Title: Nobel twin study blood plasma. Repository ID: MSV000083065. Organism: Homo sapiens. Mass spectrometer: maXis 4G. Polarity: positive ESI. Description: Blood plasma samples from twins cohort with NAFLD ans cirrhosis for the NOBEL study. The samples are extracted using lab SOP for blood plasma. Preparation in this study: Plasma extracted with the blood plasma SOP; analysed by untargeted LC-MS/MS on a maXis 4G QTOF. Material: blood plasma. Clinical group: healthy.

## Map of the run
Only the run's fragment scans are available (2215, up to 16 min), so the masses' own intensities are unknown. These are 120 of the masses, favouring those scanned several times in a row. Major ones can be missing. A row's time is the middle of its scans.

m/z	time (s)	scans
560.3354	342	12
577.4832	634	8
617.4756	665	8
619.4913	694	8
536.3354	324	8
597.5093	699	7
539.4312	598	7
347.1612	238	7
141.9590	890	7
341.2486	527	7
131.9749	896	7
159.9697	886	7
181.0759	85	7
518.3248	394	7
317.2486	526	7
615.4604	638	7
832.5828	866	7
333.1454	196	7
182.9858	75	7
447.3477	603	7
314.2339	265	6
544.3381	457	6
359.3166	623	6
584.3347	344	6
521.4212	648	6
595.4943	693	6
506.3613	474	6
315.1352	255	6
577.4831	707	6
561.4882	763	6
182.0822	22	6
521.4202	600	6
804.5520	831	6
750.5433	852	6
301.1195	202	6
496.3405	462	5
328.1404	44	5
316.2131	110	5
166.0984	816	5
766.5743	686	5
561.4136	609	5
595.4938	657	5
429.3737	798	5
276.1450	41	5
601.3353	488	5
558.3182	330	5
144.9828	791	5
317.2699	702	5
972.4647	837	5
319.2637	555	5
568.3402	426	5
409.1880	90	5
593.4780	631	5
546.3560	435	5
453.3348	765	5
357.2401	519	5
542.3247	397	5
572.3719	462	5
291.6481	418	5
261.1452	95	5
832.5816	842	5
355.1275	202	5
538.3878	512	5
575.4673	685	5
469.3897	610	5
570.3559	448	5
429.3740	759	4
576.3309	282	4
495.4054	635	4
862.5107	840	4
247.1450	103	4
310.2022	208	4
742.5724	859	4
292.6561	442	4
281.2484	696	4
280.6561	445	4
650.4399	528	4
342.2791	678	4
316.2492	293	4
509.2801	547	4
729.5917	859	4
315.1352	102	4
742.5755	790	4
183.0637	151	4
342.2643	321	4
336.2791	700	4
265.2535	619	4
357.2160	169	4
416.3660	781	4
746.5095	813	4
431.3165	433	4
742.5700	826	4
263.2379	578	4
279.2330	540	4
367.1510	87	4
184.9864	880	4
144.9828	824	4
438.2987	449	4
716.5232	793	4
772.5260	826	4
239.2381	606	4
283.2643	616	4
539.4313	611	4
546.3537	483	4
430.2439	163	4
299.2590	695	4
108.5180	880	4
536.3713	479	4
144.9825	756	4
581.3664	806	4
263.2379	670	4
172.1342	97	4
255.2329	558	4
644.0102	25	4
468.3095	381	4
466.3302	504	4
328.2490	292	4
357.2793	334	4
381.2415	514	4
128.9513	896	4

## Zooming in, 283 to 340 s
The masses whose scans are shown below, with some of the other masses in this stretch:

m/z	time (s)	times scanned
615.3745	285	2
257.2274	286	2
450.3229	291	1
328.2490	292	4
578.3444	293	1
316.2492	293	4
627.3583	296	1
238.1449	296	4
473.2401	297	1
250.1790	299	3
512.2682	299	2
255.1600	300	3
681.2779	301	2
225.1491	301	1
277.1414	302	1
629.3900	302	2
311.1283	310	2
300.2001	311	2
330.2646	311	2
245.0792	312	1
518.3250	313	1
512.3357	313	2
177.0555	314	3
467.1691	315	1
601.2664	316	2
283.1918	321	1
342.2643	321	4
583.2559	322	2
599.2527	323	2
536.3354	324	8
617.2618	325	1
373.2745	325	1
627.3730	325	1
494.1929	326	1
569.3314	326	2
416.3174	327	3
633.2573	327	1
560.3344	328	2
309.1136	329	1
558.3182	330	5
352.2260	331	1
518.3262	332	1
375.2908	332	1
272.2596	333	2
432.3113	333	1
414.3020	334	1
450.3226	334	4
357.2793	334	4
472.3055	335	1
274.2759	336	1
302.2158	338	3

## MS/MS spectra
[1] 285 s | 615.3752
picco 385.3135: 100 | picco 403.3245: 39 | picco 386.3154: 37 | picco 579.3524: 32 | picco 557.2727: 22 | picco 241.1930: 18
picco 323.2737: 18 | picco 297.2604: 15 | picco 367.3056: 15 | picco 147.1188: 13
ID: Ion formula C32H55O11+; adduct and structure open. Confidence 0.92. Likely class: Steroids and steroid derivatives.
Fragment ions:
297.2604 C22H33+
323.2737 C24H35+
385.3135 C26H41O2+
403.3245 C26H43O3+
579.3524 C32H51O9+ loss of 2 H2O

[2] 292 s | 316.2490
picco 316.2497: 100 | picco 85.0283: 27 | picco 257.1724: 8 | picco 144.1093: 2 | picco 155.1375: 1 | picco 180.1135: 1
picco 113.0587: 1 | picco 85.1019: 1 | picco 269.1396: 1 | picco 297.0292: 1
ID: Ion formula C17H34NO4+; adduct and structure open. Confidence 0.98. Likely class: Fatty Acyls. This scan alone may not settle the call.
Fragment ions:
85.0283 C4H5O2+
316.2497 C17H34NO4+ precursor

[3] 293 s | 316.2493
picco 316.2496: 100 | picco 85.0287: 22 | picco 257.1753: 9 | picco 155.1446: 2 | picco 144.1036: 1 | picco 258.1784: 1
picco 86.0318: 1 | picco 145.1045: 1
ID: Fragments are those of a acylcarnitine. Mass fits CAR 10:0, C17H33NO4, as [M+H]+.
Fragment ions:
85.0287 C4H5O2+
155.1446 C10H19O+
257.1753 C14H25O4+ loss of C3H9N
316.2496 C17H34NO4+ precursor

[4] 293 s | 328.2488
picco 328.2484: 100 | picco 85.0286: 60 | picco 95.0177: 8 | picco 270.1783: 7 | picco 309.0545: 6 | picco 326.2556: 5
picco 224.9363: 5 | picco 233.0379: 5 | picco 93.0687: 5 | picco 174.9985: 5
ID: Tentative composition C18H34NO4+. Confidence 0.82.
Fragment ions:
85.0286 C4H5O2+
328.2484 C18H34NO4+ precursor

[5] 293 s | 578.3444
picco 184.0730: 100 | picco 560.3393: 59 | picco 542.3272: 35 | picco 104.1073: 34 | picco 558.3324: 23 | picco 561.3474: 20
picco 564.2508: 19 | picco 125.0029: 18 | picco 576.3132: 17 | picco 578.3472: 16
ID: A weak lead: PC 20:1;O2, C28H54NO10P, [M+H-H2O]+. Confidence 0.58.
Fragment ions:
104.1073 C5H14NO+
184.0730 C5H15NO4P+
542.3272 C28H49NO7P+ loss of 2 H2O
560.3393 C28H51NO8P+ loss of H2O
561.3474 C28H52NO8P+•
578.3472 C28H53NO9P+ precursor

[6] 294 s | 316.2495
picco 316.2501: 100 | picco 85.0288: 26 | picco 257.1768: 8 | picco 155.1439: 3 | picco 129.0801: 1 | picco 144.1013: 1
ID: Level 3: CAR 10:0 | C17H33NO4 | [M+H]+.
Fragment ions:
85.0288 C4H5O2+
155.1439 C10H19O+
257.1768 C14H25O4+ loss of C3H9N
316.2501 C17H34NO4+ precursor

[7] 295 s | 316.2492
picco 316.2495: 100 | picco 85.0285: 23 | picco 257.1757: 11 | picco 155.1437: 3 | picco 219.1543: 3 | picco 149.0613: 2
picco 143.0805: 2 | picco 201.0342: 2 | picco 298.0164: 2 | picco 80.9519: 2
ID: Ion formula C17H34NO4+; adduct and structure open. Confidence 1.00. Likely class: Fatty Acyls.
Fragment ions:
85.0285 C4H5O2+
149.0613 C9H9O2+
155.1437 C10H19O+
257.1757 C14H25O4+ loss of C3H9N
316.2495 C17H34NO4+ precursor

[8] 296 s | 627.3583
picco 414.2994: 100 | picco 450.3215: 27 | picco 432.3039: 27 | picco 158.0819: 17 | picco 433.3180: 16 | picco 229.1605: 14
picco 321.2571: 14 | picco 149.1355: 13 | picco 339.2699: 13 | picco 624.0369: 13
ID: Tentative composition C32H52NO11+. What was isolated is the M+1 isotope of that ion. Confidence 0.63.

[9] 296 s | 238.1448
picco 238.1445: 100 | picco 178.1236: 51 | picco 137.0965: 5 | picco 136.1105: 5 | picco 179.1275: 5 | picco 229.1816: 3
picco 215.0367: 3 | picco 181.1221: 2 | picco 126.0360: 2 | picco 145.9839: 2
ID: C13H20NO3+; most likely C13H19NO3 as [M+H]+. No structure assigned. This scan alone may not settle the call. Confidence 0.83.
Fragment ions:
137.0965 C9H13O+
178.1236 C11H16NO+ loss of C2H4O2
181.1221 C11H17O2+ loss of C2H3NO
238.1445 C13H20NO3+ precursor

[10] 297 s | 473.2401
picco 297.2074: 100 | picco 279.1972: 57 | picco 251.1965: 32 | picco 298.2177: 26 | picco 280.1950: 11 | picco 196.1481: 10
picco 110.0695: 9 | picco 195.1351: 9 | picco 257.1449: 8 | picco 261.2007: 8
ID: Tentative composition C23H37O10+. Confidence 0.83.
Fragment ions:
279.1972 C17H27O3+
297.2074 C17H29O4+

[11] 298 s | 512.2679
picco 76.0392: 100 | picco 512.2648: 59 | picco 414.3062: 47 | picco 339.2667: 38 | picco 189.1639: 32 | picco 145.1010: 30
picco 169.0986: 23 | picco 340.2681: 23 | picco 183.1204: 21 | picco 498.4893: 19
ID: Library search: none. Formula: undetermined. Small ions: 145.1010 C11H13+, 76.0392 C2H6NO2+.

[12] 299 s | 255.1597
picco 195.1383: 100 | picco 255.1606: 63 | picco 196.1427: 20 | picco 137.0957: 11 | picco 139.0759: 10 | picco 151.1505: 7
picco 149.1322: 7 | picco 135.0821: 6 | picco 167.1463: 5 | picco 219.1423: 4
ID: C14H23O4+; most likely C14H22O4 as [M+H]+. No structure assigned. This scan alone may not settle the call. Confidence 0.85.
Fragment ions:
137.0957 C9H13O+
139.0759 C8H11O2+
149.1322 C11H17+
195.1383 C12H19O2+ loss of C2H4O2
255.1606 C14H23O4+ precursor

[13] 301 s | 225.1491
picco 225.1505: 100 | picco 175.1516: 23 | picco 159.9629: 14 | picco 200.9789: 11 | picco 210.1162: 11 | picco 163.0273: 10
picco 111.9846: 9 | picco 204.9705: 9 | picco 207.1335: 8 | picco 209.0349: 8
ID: Tentative composition C13H21O3+. This scan alone may not settle the call.

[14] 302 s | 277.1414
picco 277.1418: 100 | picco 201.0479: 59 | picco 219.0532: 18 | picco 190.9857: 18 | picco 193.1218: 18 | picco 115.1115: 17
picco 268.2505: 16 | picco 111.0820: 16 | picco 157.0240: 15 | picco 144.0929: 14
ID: Appears at about the same time as scan 12, and together they fit one molecule, C14H22O4, as [M+H]+ there and [M+Na]+ here. So this ion is probably C14H22NaO4+.

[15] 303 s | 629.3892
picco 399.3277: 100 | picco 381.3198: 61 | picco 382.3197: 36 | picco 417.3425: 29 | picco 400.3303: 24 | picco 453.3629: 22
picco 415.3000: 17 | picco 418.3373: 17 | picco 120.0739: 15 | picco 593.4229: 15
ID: Tentative composition C33H57O11+. This scan alone may not settle the call.

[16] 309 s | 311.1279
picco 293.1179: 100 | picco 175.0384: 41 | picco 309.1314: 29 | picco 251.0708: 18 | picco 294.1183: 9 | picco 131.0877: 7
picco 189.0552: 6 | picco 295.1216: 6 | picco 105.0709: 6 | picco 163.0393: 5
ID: C19H19O4+; most likely C19H18O4 as [M+H]+. No structure assigned. Confidence 0.86.
Chance of each structure for C19H18O4 [M+H]+:
S,R-Warfarin alcohol, CC(O)CC(c1ccccc1)c1c(O)c2ccccc2oc1=O, p=47%
Hydroxytanshinone, Cc1coc2c1C(=O)C(=O)c1c-2ccc2c1C(O)CCC2(C)C, p=12%
isotanshinone IIB, Cc1coc2c1C(=O)c1ccc3c(c1C2=O)CCCC3(C)CO, p=5%
other, p=36%
Fragment ions:
105.0709 C8H9+
163.0393 C9H7O3+
175.0384 C10H7O3+
189.0552 C11H9O3+
251.0708 C16H11O3+ loss of C3H8O
293.1179 C19H17O3+ loss of H2O

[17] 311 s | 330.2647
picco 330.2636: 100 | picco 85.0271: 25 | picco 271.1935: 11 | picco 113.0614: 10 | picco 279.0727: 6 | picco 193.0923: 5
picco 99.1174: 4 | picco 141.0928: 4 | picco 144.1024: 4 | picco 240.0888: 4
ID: Tentative composition C18H36NO4+. This scan alone may not settle the call.

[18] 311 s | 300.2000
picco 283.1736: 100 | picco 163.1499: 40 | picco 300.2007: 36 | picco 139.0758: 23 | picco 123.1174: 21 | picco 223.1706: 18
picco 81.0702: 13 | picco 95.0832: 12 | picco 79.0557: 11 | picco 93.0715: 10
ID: Tentative composition C16H30NO2S+. Confidence 0.78.
Fragment ions:
81.0702 C6H9+
123.1174 C9H15+
139.0758 C8H11O2+
223.1706 C14H23O2+ loss of C2H7NS
283.1736 C16H27O2S+ loss of NH3
300.2007 C16H30NO2S+ precursor

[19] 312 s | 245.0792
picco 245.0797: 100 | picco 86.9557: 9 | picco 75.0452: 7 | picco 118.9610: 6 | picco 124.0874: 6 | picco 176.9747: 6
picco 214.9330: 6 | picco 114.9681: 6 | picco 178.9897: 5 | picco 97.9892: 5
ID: Ion formula C12H14NaO4+; adduct and structure open. Another ion of the same compound would help confirm this.

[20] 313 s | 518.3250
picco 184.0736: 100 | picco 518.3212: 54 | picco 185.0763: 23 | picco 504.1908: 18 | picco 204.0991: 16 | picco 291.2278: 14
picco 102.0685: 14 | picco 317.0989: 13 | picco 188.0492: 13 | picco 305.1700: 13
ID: [M+H]+ of LPC 18:3, C26H48NO7P (rule-based lipid annotation).
Fragment ions:
184.0736 C5H15NO4P+
518.3212 C26H49NO7P+ precursor

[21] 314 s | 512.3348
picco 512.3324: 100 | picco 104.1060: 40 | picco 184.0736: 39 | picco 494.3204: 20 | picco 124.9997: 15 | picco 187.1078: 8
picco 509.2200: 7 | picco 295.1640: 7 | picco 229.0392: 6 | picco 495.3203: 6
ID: Tentative composition C24H51NO8P+.

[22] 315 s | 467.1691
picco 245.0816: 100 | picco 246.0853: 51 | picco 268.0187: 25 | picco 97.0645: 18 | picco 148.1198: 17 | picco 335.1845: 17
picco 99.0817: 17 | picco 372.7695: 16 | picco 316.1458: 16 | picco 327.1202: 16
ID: Tentative composition C24H28NaO8+.

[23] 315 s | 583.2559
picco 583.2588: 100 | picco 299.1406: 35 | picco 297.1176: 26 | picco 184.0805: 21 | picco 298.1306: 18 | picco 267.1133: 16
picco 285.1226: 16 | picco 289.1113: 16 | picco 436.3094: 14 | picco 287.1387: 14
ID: Tentative composition C33H35N4O6+. Confidence 0.86.
Fragment ions:
267.1133 C16H15N2O2+
285.1226 C16H17N2O3+
287.1387 C16H19N2O3+
297.1176 C21H15NO+•
298.1306 C14H20NO6+
299.1406 C17H19N2O3+
583.2588 C33H35N4O6+ precursor

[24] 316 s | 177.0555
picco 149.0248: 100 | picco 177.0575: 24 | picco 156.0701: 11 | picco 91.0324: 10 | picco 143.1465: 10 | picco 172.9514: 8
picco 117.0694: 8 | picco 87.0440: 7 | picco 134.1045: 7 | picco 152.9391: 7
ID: Tentative composition C10H9O3+. Confidence 0.61.
Chance of each structure:
Monoethyl phthalate, CCOC(=O)c1ccccc1C(=O)O as [M+H-H2O]+, p=16%
4-(1,3-dioxol-2-yl)benzaldehyde, O=Cc1ccc(C2OC=CO2)cc1 as [M+H]+, p=7%
1a-methyl-7aH-oxireno[2,3-b]chromen-7-one, CC12Oc3ccccc3C(=O)C1O2 as [M+H]+, p=5%
other, p=72%
Fragment ions:
149.0248 C8H5O3+ loss of C2H4

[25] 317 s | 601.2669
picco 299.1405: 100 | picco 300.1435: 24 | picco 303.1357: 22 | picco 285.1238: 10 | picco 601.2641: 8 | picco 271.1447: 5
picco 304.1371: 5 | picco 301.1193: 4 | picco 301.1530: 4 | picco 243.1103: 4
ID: Ion formula C33H37N4O7+; adduct and structure open. Confidence 0.95.
Fragment ions:
243.1103 C9H15N4O4+
271.1447 C16H19N2O2+
285.1238 C16H17N2O3+
299.1405 C17H19N2O3+
301.1193 C16H17N2O4+
303.1357 C16H19N2O4+
601.2641 C33H37N4O7+ precursor

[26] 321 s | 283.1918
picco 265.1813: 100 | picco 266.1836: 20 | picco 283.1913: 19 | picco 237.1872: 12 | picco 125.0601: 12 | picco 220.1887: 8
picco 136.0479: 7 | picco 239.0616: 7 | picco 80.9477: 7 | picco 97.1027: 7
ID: C16H27O4+; most likely C16H26O4 as [M+H]+. No structure assigned. Confidence 0.81.
Fragment ions:
125.0601 C7H9O2+
237.1872 C15H25O2+ loss of CH2O2
265.1813 C16H25O3+ loss of H2O
283.1913 C16H27O4+ precursor

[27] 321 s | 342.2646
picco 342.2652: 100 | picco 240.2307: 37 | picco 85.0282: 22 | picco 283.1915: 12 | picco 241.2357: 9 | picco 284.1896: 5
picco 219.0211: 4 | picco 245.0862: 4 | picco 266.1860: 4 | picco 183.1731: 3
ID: Ion formula C19H36NO4+; adduct and structure open. This scan alone may not settle the call.

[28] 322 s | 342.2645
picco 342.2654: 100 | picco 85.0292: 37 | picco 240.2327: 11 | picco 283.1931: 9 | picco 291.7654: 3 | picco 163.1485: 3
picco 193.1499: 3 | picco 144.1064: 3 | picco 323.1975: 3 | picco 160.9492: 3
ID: Ion formula C19H36NO4+; adduct and structure open. Confidence 0.94. Likely class: Fatty Acyls.
Fragment ions:
85.0292 C4H5O2+
163.1485 C12H19+
240.2327 C15H30NO+
283.1931 C16H27O4+ loss of C3H9N
342.2654 C19H36NO4+ precursor

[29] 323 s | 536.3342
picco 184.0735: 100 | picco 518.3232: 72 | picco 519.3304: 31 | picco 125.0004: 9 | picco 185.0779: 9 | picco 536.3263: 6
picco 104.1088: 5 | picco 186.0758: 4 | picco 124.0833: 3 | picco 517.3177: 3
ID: C26H51NO8P+; most likely C26H50NO8P as [M+H]+. No structure assigned. Confidence 0.78. Likely class: Glycerophospholipids.
Fragment ions:
125.0004 C2H6O4P+
184.0735 C5H15NO4P+
518.3232 C26H49NO7P+ loss of H2O

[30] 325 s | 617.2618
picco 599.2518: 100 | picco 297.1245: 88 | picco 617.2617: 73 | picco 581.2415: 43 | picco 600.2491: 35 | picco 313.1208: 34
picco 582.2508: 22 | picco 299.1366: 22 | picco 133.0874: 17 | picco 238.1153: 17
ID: Tentative composition C33H37N4O8+. Confidence 0.79.
Fragment ions:
297.1245 C17H17N2O3+
299.1366 C12H19N4O5+
313.1208 C17H17N2O4+
581.2415 C33H33N4O6+ loss of 2 H2O
582.2508 C33H34N4O6+•
599.2518 C33H35N4O7+ loss of H2O
617.2617 C33H37N4O8+ precursor

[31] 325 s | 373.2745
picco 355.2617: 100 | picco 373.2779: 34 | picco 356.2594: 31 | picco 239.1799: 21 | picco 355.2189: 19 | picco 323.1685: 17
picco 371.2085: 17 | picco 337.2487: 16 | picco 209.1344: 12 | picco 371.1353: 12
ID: Ion formula C24H37O3+; adduct and structure open.

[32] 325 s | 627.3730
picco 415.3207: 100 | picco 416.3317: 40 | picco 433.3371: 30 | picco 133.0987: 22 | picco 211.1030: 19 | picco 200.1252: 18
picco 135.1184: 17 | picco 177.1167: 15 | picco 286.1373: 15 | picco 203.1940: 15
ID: Tentative composition C33H55O11+. This scan alone may not settle the call. Much of the strong signal is not assigned to this ion.

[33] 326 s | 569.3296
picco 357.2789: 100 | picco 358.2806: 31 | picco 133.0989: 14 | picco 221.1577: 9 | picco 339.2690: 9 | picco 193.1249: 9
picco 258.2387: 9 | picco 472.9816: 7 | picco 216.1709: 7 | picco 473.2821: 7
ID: Ion formula C30H49O10+; adduct and structure open. This scan alone may not settle the call. Confidence 0.91.
Fragment ions:
339.2690 C24H35O+
357.2789 C24H37O2+

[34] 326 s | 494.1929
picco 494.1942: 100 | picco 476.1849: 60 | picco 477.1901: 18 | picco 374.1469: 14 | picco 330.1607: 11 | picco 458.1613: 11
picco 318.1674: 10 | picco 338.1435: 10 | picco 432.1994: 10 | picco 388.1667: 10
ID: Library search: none. Formula: undetermined. Mass differences fit H2O to 476.1849.

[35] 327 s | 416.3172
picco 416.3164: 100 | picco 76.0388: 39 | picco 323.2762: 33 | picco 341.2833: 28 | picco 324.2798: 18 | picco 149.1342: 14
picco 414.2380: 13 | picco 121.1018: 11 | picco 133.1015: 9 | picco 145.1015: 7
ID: [M+H-H2O]+ of C26H43NO4, probably Glycolithocholic acid, CC(CCC(=O)NCC(=O)O)C1CCC2C3CCC4CC(O)CCC4(C)C3CCC12C. Confidence 0.78.
Chance of each structure for C26H43NO4 [M+H-H2O]+:
Glycolithocholic acid, CC(CCC(=O)NCC(=O)O)C1CCC2C3CCC4CC(O)CCC4(C)C3CCC12C, p=78%
other, p=22%
Fragment ions:
76.0388 C2H6NO2+
121.1018 C9H13+
133.1015 C10H13+
145.1015 C11H13+
323.2762 C24H35+ loss of C2H7NO3
341.2833 C24H37O+ loss of C2H5NO2
416.3164 C26H42NO3+ precursor

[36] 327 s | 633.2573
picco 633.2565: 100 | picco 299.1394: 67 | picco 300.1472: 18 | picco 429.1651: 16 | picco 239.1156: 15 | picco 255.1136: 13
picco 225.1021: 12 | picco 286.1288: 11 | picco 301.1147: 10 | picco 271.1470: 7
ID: Tentative composition C33H37N4O9+. The call may need more than this one scan. Confidence 0.59.
Fragment ions:
225.1021 C14H13N2O+
239.1156 C10H15N4O3+
255.1136 C15H15N2O2+
286.1288 C13H20NO6+
299.1394 C17H19N2O3+
301.1147 C11H17N4O6+
633.2565 C33H37N4O9+ precursor

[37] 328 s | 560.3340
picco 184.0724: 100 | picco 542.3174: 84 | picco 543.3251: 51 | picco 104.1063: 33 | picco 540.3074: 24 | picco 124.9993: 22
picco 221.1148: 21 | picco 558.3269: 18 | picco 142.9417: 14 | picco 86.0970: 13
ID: Ion formula C28H51NO8P+; adduct and structure open. This scan alone may not settle the call.

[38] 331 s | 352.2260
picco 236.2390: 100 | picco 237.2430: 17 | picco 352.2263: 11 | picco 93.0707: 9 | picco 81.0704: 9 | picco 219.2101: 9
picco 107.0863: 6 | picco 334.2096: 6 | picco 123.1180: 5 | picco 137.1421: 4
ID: Ion formula C16H35NO5P+; adduct and structure open. Much of the strong signal is not assigned to this ion.

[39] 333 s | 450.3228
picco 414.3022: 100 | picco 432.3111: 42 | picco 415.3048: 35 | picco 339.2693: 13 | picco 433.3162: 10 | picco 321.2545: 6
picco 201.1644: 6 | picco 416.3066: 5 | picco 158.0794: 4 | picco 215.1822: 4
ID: [M+H]+ of Glycoursodeoxycholic acid (C26H43NO5); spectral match. CC(CCC(=O)NCC(=O)O)C1CCC2C3C(O)CC4CC(O)CCC4(C)C3CCC12C.
Fragment ions:
201.1644 C15H21+
339.2693 C24H35O+
414.3022 C26H40NO3+ loss of 2 H2O
432.3111 C26H42NO4+ loss of H2O

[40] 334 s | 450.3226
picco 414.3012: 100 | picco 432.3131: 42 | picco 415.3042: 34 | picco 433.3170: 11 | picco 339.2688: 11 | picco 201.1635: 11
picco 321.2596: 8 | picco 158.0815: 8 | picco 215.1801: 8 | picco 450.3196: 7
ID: Glycoursodeoxycholic acid, CC(CCC(=O)NCC(=O)O)C1CCC2C3C(O)CC4CC(O)CCC4(C)C3CCC12C or a close isomer (C26H43NO5, [M+H]+). Confidence 0.98.
Fragment ions:
158.0815 C7H12NO3+
201.1635 C15H21+
215.1801 C16H23+
321.2596 C24H33+
339.2688 C24H35O+
414.3012 C26H40NO3+ loss of 2 H2O
432.3131 C26H42NO4+ loss of H2O
450.3196 C26H44NO5+ precursor

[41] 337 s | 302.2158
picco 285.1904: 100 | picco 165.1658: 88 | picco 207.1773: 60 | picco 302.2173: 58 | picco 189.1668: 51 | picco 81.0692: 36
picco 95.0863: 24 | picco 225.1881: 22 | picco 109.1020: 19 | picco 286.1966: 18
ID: Ion formula C16H32NO2S+; adduct and structure open. Confidence 0.97.
Fragment ions:
81.0692 C6H9+
95.0863 C7H11+
109.1020 C8H13+
189.1668 C11H25S+
285.1904 C16H29O2S+ loss of NH3
302.2173 C16H32NO2S+ precursor

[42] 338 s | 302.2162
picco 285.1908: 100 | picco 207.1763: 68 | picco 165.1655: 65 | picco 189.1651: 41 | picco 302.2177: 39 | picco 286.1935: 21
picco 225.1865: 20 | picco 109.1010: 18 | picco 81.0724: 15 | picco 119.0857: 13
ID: Ion formula C16H32NO2S+; adduct and structure open. Confidence 0.97.
Fragment ions:
109.1010 C8H13+
119.0857 C9H11+
189.1651 C14H21+
207.1763 C14H23O+
225.1865 C14H25O2+ loss of C2H7NS
285.1908 C16H29O2S+ loss of NH3
302.2177 C16H32NO2S+ precursor

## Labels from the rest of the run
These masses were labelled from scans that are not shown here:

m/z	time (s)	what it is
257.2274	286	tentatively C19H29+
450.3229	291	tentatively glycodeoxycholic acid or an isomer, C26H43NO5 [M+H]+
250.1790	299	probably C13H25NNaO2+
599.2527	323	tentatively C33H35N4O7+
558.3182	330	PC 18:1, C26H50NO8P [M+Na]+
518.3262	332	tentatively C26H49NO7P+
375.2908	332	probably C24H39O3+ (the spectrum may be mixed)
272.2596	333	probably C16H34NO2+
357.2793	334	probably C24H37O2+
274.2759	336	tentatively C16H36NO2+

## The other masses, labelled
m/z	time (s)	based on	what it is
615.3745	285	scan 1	C32H55O11+
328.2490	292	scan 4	tentatively C18H34NO4+
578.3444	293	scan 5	tentatively PC 20:1;O2, C28H54NO10P [M+H-H2O]+
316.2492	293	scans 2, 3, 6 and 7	CAR 10:0, C17H33NO4 [M+H]+
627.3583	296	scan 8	perhaps an isotope peak of C32H52NO11+
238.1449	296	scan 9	probably C13H19NO3 [M+H]+
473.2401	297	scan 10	tentatively C23H37O10+
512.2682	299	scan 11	no label
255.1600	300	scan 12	probably C14H22O4 [M+H]+
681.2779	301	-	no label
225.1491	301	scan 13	tentatively C13H21O3+
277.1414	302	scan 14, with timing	probably [M+Na]+ of the molecule that gives 255.1600 (C14H22O4)
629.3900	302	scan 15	tentatively C33H57O11+
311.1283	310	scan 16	probably C19H18O4 [M+H]+
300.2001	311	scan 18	tentatively C16H30NO2S+
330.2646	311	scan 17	tentatively C18H36NO4+
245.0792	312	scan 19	probably C12H14NaO4+
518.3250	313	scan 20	LPC 18:3, C26H48NO7P [M+H]+
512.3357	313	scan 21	tentatively C24H51NO8P+
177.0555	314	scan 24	tentatively C10H9O3+
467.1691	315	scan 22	tentatively C24H28NaO8+
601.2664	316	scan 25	C33H37N4O7+
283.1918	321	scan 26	probably C16H26O4 [M+H]+
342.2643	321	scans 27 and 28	probably C19H36NO4+
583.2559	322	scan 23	tentatively C33H35N4O6+
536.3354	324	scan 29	probably C26H50NO8P [M+H]+
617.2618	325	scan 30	tentatively C33H37N4O8+
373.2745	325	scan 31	probably C24H37O3+
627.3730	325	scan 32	tentatively C33H55O11+ (the spectrum may be mixed)
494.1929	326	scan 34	no label
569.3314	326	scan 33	probably C30H49O10+
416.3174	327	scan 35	likely Glycolithocholic acid, C26H43NO4 [M+H-H2O]+
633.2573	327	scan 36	tentatively C33H37N4O9+
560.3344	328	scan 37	probably C28H51NO8P+
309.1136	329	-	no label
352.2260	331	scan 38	probably C16H35NO5P+ (the spectrum may be mixed)
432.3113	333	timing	probably [M+H-H2O]+ of the molecule that gives 450.3226 (putatively Glycoursodeoxycholic acid)
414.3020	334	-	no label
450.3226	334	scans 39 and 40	putatively Glycoursodeoxycholic acid, C26H43NO5 [M+H]+
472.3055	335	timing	probably [M+Na]+ of the molecule that gives 450.3226 (putatively Glycoursodeoxycholic acid)
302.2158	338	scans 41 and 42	C16H32NO2S+

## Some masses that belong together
- At 300 s, 2 masses probably come from one molecule, C14H22O4: 255.1600 [M+H]+ and 277.1414 [M+Na]+.
- At 334 s, 3 masses probably come from one molecule, putatively Glycoursodeoxycholic acid (C26H43NO5): 450.3226 [M+H]+, 472.3055 [M+Na]+ and 432.3113 [M+H-H2O]+.